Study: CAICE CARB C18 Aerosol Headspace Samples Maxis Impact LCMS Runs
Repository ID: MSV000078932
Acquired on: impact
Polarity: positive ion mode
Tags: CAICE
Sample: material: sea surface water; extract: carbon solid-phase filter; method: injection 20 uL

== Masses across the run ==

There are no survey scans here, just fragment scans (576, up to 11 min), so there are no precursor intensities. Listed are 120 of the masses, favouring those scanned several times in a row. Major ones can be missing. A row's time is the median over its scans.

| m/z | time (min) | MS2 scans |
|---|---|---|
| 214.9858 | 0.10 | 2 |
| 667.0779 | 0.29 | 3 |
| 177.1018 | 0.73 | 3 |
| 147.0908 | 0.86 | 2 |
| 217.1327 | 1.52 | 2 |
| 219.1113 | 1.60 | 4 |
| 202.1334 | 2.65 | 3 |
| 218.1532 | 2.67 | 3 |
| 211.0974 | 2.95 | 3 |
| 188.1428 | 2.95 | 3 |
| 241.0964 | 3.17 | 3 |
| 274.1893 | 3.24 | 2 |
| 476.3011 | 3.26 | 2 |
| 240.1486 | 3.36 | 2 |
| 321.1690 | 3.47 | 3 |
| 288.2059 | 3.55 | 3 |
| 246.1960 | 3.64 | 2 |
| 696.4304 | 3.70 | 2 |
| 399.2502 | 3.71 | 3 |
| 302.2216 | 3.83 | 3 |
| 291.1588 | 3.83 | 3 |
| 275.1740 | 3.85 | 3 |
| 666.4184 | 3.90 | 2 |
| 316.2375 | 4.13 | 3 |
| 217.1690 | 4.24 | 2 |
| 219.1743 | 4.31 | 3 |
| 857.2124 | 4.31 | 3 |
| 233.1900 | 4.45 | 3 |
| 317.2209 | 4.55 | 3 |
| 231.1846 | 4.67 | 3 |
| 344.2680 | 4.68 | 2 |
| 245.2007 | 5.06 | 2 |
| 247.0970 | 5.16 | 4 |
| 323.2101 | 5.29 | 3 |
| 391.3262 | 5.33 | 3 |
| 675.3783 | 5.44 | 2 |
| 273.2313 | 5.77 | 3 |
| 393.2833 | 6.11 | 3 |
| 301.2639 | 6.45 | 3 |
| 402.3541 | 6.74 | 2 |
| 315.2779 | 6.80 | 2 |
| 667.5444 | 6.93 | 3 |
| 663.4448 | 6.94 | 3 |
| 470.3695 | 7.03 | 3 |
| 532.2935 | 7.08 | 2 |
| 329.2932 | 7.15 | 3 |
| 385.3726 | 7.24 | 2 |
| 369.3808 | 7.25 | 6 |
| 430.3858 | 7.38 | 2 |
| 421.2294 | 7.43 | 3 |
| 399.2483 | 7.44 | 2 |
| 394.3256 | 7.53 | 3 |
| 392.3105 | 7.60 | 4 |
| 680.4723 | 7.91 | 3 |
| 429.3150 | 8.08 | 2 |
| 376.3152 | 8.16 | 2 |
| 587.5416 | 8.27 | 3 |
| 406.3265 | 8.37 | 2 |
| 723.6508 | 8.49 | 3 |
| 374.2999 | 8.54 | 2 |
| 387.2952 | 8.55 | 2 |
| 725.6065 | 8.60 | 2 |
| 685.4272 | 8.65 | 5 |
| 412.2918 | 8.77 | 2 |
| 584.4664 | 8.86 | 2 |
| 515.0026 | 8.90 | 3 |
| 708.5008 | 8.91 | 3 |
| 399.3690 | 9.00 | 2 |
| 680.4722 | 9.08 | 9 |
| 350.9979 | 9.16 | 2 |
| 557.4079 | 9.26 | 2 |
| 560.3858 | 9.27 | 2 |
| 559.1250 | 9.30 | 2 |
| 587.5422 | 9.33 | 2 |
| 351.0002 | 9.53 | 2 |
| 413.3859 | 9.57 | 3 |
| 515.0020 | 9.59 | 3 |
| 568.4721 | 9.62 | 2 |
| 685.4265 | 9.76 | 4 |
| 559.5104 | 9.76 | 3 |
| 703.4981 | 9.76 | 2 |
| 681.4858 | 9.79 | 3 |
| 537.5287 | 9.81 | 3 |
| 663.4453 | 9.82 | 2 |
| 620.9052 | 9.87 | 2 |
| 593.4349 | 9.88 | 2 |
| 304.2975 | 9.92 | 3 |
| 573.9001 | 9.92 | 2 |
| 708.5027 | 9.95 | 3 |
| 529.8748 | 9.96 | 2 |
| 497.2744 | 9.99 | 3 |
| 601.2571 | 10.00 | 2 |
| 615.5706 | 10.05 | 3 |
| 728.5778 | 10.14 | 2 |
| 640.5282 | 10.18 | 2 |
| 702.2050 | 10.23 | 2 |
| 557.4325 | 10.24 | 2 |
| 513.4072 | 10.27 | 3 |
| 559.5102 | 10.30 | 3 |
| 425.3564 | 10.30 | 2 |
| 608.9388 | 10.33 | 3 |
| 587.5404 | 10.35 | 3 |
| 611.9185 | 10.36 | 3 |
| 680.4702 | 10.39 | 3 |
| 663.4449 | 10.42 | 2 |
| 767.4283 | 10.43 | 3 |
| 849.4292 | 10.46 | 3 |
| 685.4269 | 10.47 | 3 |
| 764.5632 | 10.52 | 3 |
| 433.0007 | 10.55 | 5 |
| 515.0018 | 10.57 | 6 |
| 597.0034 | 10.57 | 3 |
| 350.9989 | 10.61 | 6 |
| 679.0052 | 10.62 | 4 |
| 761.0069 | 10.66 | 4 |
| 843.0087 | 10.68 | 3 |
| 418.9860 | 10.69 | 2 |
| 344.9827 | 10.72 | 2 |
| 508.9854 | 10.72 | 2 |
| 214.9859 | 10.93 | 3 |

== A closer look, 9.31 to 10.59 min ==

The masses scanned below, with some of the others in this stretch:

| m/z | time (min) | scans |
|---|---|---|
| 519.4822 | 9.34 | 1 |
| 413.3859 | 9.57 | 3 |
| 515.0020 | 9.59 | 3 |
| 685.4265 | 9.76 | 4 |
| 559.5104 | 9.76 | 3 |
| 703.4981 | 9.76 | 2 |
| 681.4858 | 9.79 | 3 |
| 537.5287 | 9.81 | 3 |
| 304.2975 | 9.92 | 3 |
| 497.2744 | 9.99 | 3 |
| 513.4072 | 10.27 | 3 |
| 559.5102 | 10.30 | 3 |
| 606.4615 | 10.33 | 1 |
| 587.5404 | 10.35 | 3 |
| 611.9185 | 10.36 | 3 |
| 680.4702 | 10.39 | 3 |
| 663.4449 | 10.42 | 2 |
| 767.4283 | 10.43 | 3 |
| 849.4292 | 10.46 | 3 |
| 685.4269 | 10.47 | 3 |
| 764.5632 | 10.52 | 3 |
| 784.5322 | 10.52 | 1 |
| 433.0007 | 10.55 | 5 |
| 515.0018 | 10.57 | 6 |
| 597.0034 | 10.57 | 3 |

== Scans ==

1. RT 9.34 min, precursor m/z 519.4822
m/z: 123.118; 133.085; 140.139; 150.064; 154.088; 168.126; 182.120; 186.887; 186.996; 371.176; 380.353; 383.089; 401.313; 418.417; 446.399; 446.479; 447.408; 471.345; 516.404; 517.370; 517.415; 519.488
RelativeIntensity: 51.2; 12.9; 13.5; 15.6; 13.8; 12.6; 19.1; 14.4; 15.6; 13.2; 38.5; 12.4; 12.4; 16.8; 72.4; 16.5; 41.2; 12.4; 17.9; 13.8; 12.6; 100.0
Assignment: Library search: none. No confident formula. Low-mass fragments fit 154.088 C8H12NO2+, 123.118 C9H15+.

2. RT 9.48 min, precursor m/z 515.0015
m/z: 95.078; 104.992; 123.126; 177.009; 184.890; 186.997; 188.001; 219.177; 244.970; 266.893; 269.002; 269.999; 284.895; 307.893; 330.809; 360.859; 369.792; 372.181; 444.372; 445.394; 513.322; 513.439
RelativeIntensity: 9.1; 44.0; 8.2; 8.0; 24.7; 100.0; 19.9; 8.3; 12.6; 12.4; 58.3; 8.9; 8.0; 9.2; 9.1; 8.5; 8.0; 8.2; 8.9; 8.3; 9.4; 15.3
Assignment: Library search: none. Formula candidates: C18H25BrKN2O4S2+ 0.39.

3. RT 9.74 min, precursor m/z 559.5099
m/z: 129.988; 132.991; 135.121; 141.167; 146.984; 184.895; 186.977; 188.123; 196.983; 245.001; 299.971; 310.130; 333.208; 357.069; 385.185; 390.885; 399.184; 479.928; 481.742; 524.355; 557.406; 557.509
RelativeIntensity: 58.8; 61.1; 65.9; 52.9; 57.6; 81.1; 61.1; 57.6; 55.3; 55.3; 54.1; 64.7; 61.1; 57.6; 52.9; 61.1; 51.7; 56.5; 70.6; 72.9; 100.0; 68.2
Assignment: Ion formula probably C34H68N2NaO2+. Another ion of the same compound would help confirm this.

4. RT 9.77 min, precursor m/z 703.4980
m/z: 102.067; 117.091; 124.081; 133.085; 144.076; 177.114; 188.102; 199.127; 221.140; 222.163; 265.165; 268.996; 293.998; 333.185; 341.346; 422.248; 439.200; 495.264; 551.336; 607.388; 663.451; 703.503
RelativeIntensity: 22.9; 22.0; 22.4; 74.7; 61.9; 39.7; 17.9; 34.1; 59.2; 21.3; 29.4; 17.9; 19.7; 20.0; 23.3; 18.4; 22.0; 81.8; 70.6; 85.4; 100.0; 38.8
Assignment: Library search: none. No confident formula.

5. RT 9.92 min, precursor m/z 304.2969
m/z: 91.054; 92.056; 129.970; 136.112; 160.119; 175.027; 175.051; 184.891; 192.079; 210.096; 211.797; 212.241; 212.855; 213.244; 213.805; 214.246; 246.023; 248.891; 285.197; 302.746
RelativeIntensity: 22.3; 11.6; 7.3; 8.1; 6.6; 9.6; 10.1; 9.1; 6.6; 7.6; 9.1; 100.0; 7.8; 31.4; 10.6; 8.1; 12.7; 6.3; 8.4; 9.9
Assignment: Ion formula C21H38N+; adduct and structure open. This scan alone may not settle the call. Much of the strong signal is not assigned to this ion.

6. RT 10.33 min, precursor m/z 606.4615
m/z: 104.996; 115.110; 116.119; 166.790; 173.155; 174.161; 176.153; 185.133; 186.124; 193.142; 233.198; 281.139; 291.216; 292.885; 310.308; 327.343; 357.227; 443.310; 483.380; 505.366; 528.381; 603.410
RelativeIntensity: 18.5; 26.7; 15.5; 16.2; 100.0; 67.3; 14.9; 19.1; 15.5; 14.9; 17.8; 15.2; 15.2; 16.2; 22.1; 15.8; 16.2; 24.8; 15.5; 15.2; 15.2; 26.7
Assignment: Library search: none. No confident formula. Low-mass fragments fit 174.161 C8H20N3O+, 173.155 C10H21O2+, 116.119 C5H14N3+.

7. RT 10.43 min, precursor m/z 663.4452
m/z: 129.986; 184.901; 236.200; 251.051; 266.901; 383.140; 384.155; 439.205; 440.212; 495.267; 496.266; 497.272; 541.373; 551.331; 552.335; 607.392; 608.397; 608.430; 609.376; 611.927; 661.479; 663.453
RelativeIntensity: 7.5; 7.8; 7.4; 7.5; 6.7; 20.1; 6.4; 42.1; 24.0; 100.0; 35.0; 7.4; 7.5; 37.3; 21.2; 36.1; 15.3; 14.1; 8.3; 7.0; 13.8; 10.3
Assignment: Ion formula probably C42H64O4P+. Likely class: Organic phosphoric acids and derivatives.
Candidates for C42H63O4P [M+H]+, with the chance of each:
- Tris(2,4-di-tert-butylphenyl)phosphate, CC(C)(C)c1ccc(OP(=O)(Oc2ccc(C(C)(C)C)cc2C(C)(C)C)Oc2ccc(C(C)(C)C)cc2C(C)(C)C)c(C(C)(C)C)c1 31%
- something else 69%
Assigned peaks:
- 663.453 precursor
- 607.392 C38H56O4P+
- 551.331 C34H48O4P+
- 495.267 C30H40O4P+
- 439.205 C26H32O4P+
- 383.140 C22H24O4P+

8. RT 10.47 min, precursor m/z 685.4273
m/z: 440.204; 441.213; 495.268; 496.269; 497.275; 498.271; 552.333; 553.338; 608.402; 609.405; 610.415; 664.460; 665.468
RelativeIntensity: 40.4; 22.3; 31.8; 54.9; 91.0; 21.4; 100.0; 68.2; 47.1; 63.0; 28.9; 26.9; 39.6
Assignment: Tentatively Tris(2,4-di-tert-butylphenyl)phosphate, CC(C)(C)c1ccc(OP(=O)(Oc2ccc(C(C)(C)C)cc2C(C)(C)C)Oc2ccc(C(C)(C)C)cc2C(C)(C)C)c(C(C)(C)C)c1 (C42H63O4P, [M+Na]+). Another ion of the same compound would help confirm this.
Assigned peaks:
- 497.275 C28H43NaO4P+
- 441.213 C24H35NaO4P+

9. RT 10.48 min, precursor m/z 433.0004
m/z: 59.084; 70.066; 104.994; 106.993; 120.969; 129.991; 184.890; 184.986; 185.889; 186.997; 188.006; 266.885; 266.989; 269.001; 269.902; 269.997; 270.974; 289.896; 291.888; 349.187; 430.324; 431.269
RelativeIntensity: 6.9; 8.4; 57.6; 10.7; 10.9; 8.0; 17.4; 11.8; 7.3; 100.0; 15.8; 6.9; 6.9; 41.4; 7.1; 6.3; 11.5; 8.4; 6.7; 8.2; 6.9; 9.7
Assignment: Probably not a sample metabolite as such: salt cluster ion, C10H15O10Na6+. This scan alone may not settle the call.

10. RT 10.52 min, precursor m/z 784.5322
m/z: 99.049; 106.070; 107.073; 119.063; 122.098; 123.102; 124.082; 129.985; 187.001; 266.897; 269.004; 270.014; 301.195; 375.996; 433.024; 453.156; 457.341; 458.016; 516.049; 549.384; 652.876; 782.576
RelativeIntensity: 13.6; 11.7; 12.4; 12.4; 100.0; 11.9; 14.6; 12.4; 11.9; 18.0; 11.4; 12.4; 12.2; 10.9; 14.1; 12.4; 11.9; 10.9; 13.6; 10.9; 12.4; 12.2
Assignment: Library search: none. No confident formula. Low-mass fragments fit 122.098 C8H12N+.

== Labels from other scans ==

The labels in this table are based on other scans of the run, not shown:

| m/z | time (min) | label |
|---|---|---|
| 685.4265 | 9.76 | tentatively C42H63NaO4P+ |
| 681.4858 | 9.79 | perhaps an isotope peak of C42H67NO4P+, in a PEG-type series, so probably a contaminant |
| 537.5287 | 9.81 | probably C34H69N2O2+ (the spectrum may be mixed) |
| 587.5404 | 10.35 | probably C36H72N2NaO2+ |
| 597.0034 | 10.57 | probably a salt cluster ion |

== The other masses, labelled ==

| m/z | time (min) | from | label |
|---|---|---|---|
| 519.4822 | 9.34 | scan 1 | unassigned |
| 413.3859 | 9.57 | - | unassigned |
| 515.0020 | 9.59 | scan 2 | unassigned |
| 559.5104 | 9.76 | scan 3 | tentatively C34H68N2NaO2+ |
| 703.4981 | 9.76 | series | probably an ethoxylated polymer, one of a series 44.026 Da apart in neutral mass |
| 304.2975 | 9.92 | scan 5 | probably C21H38N+ (the spectrum may be mixed) |
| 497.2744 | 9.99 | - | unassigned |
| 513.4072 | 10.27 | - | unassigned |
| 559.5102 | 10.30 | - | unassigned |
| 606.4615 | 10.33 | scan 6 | unassigned |
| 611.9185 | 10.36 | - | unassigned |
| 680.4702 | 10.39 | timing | probably [M+NH4]+ of the molecule that gives 685.4269 (tentatively Tris(2,4-di-tert-butylphenyl)phosphate), usually a lab contaminant |
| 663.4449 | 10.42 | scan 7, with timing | probably [M+H]+ of the molecule that gives 685.4269 (tentatively Tris(2,4-di-tert-butylphenyl)phosphate), usually a lab contaminant |
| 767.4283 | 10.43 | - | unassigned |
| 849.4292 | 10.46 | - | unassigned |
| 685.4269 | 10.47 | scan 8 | tentatively Tris(2,4-di-tert-butylphenyl)phosphate, C42H63O4P [M+Na]+, usually a lab contaminant |
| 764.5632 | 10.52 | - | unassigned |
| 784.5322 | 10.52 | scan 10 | unassigned |
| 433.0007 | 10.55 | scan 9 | probably a salt cluster ion |
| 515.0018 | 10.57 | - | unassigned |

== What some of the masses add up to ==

- At 10.47 min, 3 masses probably come from one molecule, tentatively Tris(2,4-di-tert-butylphenyl)phosphate (C42H63O4P), usually a lab contaminant: 685.4269 [M+Na]+, 663.4449 [M+H]+ and 680.4702 [M+NH4]+.